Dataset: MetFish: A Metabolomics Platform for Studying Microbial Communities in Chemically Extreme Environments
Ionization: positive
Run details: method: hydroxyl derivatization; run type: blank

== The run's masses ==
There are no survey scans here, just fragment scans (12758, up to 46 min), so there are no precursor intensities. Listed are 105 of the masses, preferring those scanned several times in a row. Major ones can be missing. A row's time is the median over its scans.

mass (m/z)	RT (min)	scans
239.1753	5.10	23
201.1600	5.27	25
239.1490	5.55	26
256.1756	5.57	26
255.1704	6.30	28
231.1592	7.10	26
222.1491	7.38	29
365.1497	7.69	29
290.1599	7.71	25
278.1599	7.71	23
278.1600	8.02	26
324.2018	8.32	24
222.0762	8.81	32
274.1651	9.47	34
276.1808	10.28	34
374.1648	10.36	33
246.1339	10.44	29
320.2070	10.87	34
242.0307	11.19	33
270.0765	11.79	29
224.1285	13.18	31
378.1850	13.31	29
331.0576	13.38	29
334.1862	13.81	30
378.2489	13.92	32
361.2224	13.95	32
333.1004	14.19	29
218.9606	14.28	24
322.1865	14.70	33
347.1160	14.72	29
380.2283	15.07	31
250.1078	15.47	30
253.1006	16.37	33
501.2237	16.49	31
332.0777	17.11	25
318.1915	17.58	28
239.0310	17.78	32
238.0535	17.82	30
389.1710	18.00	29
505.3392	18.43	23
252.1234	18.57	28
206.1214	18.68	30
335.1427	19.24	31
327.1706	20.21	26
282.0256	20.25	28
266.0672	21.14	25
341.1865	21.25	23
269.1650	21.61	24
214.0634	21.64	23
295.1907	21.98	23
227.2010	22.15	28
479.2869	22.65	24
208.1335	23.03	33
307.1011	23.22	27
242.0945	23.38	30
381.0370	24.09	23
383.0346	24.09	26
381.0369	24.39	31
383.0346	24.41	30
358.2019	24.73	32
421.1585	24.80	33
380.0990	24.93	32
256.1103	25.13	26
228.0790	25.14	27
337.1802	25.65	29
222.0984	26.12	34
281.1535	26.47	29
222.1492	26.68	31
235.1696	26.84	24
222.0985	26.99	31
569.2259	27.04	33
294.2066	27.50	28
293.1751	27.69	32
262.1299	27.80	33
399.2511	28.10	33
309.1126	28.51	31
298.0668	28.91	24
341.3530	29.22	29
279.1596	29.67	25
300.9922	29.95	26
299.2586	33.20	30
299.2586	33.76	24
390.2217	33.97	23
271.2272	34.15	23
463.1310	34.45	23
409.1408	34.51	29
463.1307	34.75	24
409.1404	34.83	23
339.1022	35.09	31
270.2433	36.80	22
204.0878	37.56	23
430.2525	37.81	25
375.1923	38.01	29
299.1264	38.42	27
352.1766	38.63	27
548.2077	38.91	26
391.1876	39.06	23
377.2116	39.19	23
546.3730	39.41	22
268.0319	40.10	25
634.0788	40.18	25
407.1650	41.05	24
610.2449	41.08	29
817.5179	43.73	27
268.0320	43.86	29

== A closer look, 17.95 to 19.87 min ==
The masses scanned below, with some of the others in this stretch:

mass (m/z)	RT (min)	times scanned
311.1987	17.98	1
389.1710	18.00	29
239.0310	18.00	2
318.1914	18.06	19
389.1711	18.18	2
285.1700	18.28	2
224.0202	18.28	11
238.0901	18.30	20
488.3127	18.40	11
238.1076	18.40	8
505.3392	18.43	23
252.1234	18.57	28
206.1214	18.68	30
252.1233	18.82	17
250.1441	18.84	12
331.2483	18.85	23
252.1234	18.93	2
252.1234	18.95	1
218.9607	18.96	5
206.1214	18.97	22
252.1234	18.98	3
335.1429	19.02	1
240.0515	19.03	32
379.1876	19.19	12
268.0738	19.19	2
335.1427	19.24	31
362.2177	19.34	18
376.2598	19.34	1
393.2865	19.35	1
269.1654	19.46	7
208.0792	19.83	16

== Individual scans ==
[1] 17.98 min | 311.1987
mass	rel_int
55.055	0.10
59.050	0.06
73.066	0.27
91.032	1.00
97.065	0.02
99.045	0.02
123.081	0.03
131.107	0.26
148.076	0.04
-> Small ions: 73.066 C4H9O+, 59.050 C3H7O+, 55.055 C4H7+. Ranked ion formulas (unconfirmed): C14H32O5P+ 0.45.

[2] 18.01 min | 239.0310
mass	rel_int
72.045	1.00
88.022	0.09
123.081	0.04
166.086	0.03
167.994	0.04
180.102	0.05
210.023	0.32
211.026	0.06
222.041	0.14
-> Ion C10H11N2OS2+, likely [M+H]+ of C10H10N2OS2; structure open. Confidence 0.81.
Assigned peaks:
  m/z 72.045 C3H6NO+
  m/z 88.022 C3H6NS+
Structure candidates for C10H10N2OS2 [M+H]+, most likely first:
  S-(1,3-benzothiazol-2-yl) N,N-dimethylcarbamothioate, CN(C)C(=O)Sc1nc2ccccc2s1, p=0.37
  none of these, p=0.63

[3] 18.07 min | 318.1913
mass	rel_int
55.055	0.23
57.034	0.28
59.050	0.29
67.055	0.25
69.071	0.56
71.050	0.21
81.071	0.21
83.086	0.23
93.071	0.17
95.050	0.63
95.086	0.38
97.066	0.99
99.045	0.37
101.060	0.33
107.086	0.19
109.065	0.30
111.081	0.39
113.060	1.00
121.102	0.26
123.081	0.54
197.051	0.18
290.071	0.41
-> Ion C15H28NO6+, likely [M+NH4]+ of C15H24O6; structure open. Confidence 0.85.
Assigned peaks:
  m/z 55.055 C4H7+
  m/z 57.034 C3H5O+
  m/z 59.050 C3H7O+
  m/z 67.055 C5H7+
  m/z 69.071 C5H9+
  m/z 71.050 C4H7O+
  m/z 81.071 C6H9+
  m/z 83.086 C6H11+
  m/z 93.071 C7H9+
  m/z 95.050 C6H7O+
  m/z 95.086 C7H11+
  m/z 97.066 C6H9O+
  m/z 99.045 C5H7O2+
  m/z 101.060 C5H9O2+
  m/z 107.086 C8H11+
  m/z 109.065 C7H9O+
  m/z 111.081 C7H11O+
  m/z 113.060 C6H9O2+
  m/z 121.102 C9H13+
  m/z 123.081 C8H11O+

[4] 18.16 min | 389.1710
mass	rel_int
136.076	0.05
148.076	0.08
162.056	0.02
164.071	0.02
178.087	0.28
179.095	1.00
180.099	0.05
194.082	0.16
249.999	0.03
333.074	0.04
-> Ranked ion formulas (unconfirmed): C20H25N2O6+ 0.78. The first would be C20H24N2O6 as [M+H]+. Assuming C20H25N2O6+: fragment formulas: 194.082 C10H12NO3+, 178.087 C10H12NO2+, 148.076 C9H10NO+, 136.076 C8H10NO+.

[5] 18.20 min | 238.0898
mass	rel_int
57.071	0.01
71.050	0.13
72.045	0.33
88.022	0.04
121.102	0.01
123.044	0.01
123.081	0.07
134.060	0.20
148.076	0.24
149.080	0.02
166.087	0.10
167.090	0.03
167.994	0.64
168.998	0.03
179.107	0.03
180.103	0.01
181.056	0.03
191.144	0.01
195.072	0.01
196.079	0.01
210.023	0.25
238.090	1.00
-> Small ions: 72.045 C3H6NO+, 71.050 C4H7O+.

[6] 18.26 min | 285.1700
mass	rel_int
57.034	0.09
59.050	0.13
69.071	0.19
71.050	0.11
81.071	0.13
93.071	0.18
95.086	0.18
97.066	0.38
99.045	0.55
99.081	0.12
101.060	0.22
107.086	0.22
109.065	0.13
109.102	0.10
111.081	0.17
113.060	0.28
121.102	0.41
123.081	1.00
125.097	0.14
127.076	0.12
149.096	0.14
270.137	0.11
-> Ion C15H25O5+, likely [M+H]+ of C15H24O5; structure open. Confidence 0.74.
Assigned peaks:
  m/z 57.034 C3H5O+
  m/z 59.050 C3H7O+
  m/z 69.071 C5H9+
  m/z 71.050 C4H7O+
  m/z 81.071 C6H9+
  m/z 93.071 C7H9+
  m/z 95.086 C7H11+
  m/z 97.066 C6H9O+
  m/z 99.045 C5H7O2+
  m/z 99.081 C6H11O+
  m/z 101.060 C5H9O2+
  m/z 107.086 C8H11+
  m/z 109.065 C7H9O+
  m/z 109.102 C8H13+
  m/z 111.081 C7H11O+
  m/z 113.060 C6H9O2+
  m/z 121.102 C9H13+
  m/z 123.081 C8H11O+
  m/z 125.097 C8H13O+
  m/z 127.076 C7H11O2+
  m/z 149.096 C10H13O+

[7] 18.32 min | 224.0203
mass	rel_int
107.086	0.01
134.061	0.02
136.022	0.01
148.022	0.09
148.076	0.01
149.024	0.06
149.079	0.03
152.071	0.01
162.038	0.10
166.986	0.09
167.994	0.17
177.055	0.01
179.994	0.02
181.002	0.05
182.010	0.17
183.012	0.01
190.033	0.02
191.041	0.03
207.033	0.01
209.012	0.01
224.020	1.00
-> [M+H]+ of C10H9NOS2, probably 1-(1,3-benzothiazol-2-ylsulfanyl)propan-2-one, CC(=O)CSc1nc2ccccc2s1. Confidence 0.75.
Assigned peaks:
  m/z 134.061 C8H8NO+ (C2H2S2 lost)
  m/z 136.022 C7H6NS+ from *c1nc2ccccc2s1
  m/z 148.022 C8H6NS+ (C2H4OS lost)
  m/z 148.076 C9H10NO+ (CS2 lost)
  m/z 162.038 C9H8NS+ (CH2OS lost)
  m/z 166.986 C7H5NS2+•
  m/z 167.994 C7H6NS2+ from *Sc1nc2ccccc2s1
  m/z 179.994 C8H6NS2+ (C2H4O lost)
  m/z 181.002 C8H7NS2+•
  m/z 182.010 C8H8NS2+ (C2H2O lost)
  m/z 190.033 C10H8NOS+ (H2S lost)
  m/z 191.041 C10H9NOS+•
  m/z 224.020 precursor
Structure candidates for C10H9NOS2 [M+H]+, most likely first:
  1-(1,3-benzothiazol-2-ylsulfanyl)propan-2-one, CC(=O)CSc1nc2ccccc2s1, p=0.75
  none of these, p=0.25

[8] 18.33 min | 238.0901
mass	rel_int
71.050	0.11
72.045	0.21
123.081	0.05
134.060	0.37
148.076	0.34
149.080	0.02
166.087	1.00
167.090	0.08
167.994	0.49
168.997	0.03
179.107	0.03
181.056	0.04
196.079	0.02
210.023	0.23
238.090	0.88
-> Small ions: 72.045 C3H6NO+, 71.050 C4H7O+.

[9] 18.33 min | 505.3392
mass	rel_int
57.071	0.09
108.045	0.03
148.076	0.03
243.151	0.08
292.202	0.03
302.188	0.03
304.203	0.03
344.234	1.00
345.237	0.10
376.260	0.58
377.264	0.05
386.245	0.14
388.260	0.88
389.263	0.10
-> Small ions: 57.071 C4H9+. Ranked ion formulas (unconfirmed): C27H45N4O5+ 0.16.

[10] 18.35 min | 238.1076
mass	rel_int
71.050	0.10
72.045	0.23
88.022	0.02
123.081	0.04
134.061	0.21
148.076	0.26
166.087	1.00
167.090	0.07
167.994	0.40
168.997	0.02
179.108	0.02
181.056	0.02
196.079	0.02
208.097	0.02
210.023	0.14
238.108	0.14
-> Ion C12H16NO4+, likely [M+H]+ of C12H15NO4; structure open. Confidence 0.87.
Assigned peaks:
  m/z 71.050 C4H7O+
  m/z 72.045 C3H6NO+
  m/z 123.081 C8H11O+
  m/z 134.061 C8H8NO+
  m/z 148.076 C9H10NO+ (C3H6O3 lost)
  m/z 166.087 C9H12NO2+ (C3H4O2 lost)
  m/z 238.108 precursor

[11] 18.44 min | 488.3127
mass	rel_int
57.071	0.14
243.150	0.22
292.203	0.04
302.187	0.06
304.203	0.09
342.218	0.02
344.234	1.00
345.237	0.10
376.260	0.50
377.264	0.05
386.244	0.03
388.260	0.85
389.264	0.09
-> Ion formula probably C27H42N3O5+. Confidence 0.70.
Assigned peaks:
  m/z 57.071 C4H9+
  m/z 243.150 C15H19N2O+
  m/z 302.187 C17H24N3O2+
  m/z 304.203 C17H26N3O2+
  m/z 344.234 C20H30N3O2+
  m/z 376.260 C21H34N3O3+
  m/z 388.260 C22H34N3O3+

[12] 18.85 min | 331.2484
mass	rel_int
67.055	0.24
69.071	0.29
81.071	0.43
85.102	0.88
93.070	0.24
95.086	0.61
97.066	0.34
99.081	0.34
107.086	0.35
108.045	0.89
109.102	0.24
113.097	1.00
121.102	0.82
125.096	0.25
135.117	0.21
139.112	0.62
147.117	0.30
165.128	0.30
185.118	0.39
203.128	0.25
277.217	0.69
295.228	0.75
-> Ion C18H35O5+, likely [M+H]+ of C18H34O5; structure open. Confidence 0.95. Likely class: Fatty Acyls.
Assigned peaks:
  m/z 67.055 C5H7+
  m/z 69.071 C5H9+
  m/z 81.071 C6H9+
  m/z 85.102 C6H13+
  m/z 93.070 C7H9+
  m/z 95.086 C7H11+
  m/z 97.066 C6H9O+
  m/z 99.081 C6H11O+
  m/z 107.086 C8H11+
  m/z 109.102 C8H13+
  m/z 113.097 C7H13O+
  m/z 121.102 C9H13+
  m/z 125.096 C8H13O+
  m/z 135.117 C10H15+
  m/z 139.112 C9H15O+
  m/z 165.128 C11H17O+
  m/z 185.118 C10H17O3+
  m/z 203.128 C10H19O4+
  m/z 277.217 C18H29O2+ (3 H2O lost)
  m/z 295.228 C18H31O3+ (2 H2O lost)

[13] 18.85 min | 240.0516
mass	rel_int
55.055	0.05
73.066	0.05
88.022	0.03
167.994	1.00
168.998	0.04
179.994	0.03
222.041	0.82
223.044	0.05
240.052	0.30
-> Ion C11H14NOS2+, likely [M+H]+ of C11H13NOS2; structure open. Confidence 0.99. Likely class: Benzothiazoles.
Assigned peaks:
  m/z 55.055 C4H7+
  m/z 73.066 C4H9O+
  m/z 167.994 C7H6NS2+ (C4H8O lost)
  m/z 222.041 C11H12NS2+ (H2O lost)
  m/z 240.052 precursor
Structure candidates for C11H13NOS2 [M+H]+, most likely first:
  3-(1,3-benzothiazol-2-ylsulfanyl)butan-2-ol, CC(O)C(C)Sc1nc2ccccc2s1, p=0.23
  1-(1,3-benzothiazol-2-ylsulfanyl)butan-2-ol, CCC(O)CSc1nc2ccccc2s1, p=0.16
  4-(1,3-benzothiazol-2-ylsulfanyl)butan-2-ol, CC(O)CCSc1nc2ccccc2s1, p=0.05
  none of these, p=0.56

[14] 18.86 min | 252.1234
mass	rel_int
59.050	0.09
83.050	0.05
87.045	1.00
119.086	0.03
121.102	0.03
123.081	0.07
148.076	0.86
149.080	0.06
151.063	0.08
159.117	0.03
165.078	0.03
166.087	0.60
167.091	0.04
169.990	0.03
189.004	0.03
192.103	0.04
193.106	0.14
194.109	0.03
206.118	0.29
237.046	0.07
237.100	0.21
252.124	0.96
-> Ion C13H18NO4+, likely [M+H]+ of C13H17NO4; structure open. Confidence 0.96.
Assigned peaks:
  m/z 59.050 C3H7O+
  m/z 83.050 C5H7O+
  m/z 87.045 C4H7O2+
  m/z 123.081 C8H11O+
  m/z 148.076 C9H10NO+
  m/z 166.087 C9H12NO2+ (C4H6O2 lost)
  m/z 206.118 C12H16NO2+ (CH2O2 lost)
  m/z 237.100 C12H15NO4+•
  m/z 252.124 precursor

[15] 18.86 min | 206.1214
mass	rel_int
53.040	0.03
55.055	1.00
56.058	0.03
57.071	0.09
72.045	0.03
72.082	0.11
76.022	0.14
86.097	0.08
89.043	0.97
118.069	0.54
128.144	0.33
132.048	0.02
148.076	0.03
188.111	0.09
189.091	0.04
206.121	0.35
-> Ion formula probably C9H20NO2S+. Confidence 0.89.
Assigned peaks:
  m/z 55.055 C4H7+
  m/z 57.071 C4H9+
  m/z 72.082 C4H10N+
  m/z 76.022 C2H6NS+
  m/z 86.097 C5H12N+
  m/z 89.043 C4H9S+
  m/z 118.069 C5H12NS+ (C4H8O2 lost)
  m/z 128.144 C8H18N+ (CH2O2S lost)
  m/z 188.111 C9H18NOS+ (H2O lost)
  m/z 206.121 precursor

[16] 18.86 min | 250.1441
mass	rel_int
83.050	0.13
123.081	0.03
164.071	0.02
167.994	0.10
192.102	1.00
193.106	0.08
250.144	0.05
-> Composition C14H20NO3+; not identified further. Confidence 1.00.
Assigned peaks:
  m/z 83.050 C5H7O+
  m/z 192.102 C11H14NO2+ (C3H6O lost)
  m/z 250.144 precursor

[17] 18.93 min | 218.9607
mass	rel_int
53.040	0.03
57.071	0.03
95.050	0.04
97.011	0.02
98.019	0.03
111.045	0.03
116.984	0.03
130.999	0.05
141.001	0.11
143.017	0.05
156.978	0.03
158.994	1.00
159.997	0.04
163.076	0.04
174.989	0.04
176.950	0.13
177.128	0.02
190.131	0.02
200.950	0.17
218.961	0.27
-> Ion formula probably C7H7O2S3+. Confidence 0.67.
Assigned peaks:
  m/z 95.050 C6H7O+
  m/z 130.999 C5H7S2+ (C2O2S lost)
  m/z 141.001 C6H5O2S+ (CH2S2 lost)
  m/z 143.017 C6H7O2S+ (CS2 lost)
  m/z 158.994 C6H7OS2+ (COS lost)
  m/z 174.989 C6H7O2S2+ (CS lost)
  m/z 176.950 C5H5OS3+ (C2H2O lost)
  m/z 200.950 C7H5OS3+ (H2O lost)
  m/z 218.961 precursor
Structure candidates for C7H6O2S3 [M+H]+, most likely first:
  CC(=O)c1sc(=S)sc1C(C)=O (in silico), p=0.12
  none of these, p=0.88

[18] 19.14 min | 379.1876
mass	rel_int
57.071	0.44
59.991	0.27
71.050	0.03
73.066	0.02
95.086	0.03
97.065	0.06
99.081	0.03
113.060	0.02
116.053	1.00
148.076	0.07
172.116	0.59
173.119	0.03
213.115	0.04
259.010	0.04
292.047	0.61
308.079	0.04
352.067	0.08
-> Small ions: 97.065 C6H9O+, 57.071 C4H9+.

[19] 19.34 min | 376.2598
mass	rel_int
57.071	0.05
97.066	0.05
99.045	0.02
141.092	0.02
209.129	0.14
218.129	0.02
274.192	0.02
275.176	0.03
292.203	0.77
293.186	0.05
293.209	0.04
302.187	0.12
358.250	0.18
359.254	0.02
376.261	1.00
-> Composition C21H34N3O3+; not identified further. Confidence 1.00.
Assigned peaks:
  m/z 57.071 C4H9+
  m/z 97.066 C6H9O+
  m/z 209.129 C11H17N2O2+
  m/z 292.203 C16H26N3O2+ (C5H8O lost)
  m/z 302.187 C17H24N3O2+ (C4H10O lost)
  m/z 358.250 C21H32N3O2+ (H2O lost)
  m/z 376.261 precursor

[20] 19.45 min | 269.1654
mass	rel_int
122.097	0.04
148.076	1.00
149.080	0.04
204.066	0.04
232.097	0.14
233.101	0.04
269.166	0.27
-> Ion C17H21N2O+, likely [M+H]+ of C17H20N2O; structure open. Confidence 1.00.
Assigned peaks:
  m/z 122.097 C8H12N+
  m/z 148.076 C9H10NO+
  m/z 269.166 precursor

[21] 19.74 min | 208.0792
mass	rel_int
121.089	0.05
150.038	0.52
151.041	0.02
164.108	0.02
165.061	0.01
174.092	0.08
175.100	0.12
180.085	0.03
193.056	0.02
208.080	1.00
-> Ion C11H14NOS+, likely [M+H]+ of C11H13NOS; structure open. Confidence 0.98.
Assigned peaks:
  m/z 121.089 C8H11N+•
  m/z 150.038 C8H8NS+ (C3H6O lost)
  m/z 174.092 C11H12NO+ (H2S lost)
  m/z 175.100 C11H13NO+•
  m/z 180.085 C10H14NS+ (CO lost)
  m/z 208.080 precursor
Structure candidates for C11H13NOS [M+H]+, most likely first:
  CC(=O)C(=S)c1ccc(N(C)C)cc1 (in silico), p=0.18
  none of these, p=0.82

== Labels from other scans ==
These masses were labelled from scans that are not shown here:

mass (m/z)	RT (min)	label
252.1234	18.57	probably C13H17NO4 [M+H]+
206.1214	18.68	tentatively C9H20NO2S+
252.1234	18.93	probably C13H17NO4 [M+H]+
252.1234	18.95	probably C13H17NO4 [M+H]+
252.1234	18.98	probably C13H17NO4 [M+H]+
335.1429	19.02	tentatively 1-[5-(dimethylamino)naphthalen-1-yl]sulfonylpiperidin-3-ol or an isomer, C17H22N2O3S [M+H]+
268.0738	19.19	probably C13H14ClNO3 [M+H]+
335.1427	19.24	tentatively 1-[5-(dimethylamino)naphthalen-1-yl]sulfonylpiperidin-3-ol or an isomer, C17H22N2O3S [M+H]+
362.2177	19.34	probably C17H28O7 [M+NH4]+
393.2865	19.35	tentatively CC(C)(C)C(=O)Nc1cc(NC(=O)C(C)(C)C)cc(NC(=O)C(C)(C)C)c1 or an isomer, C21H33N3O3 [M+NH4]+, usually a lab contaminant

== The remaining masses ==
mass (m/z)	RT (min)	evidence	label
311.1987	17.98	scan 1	unknown
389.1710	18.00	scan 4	unknown
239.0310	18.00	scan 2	probably C10H10N2OS2 [M+H]+
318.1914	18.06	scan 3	probably C15H24O6 [M+NH4]+
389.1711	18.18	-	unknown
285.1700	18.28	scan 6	probably C15H24O5 [M+H]+
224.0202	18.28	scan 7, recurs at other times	likely 1-(1,3-benzothiazol-2-ylsulfanyl)propan-2-one, C10H9NOS2 [M+H]+, usually a lab contaminant (perhaps background, or a peak's tail)
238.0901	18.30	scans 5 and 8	unknown
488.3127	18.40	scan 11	tentatively C27H42N3O5+
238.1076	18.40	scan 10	probably C12H15NO4 [M+H]+
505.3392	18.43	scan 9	unknown
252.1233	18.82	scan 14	probably C13H17NO4 [M+H]+
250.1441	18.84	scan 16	C14H20NO3+
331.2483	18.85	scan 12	probably C18H34O5 [M+H]+
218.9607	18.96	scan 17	tentatively C7H7O2S3+
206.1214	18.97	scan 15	tentatively C9H20NO2S+
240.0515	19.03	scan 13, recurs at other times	probably C11H13NOS2 [M+H]+ (perhaps background, or a peak's tail)
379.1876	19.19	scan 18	unknown
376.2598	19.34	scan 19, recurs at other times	C21H34N3O3+ (perhaps background, or a peak's tail)
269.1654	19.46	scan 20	probably C17H20N2O [M+H]+
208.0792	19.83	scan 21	probably C11H13NOS [M+H]+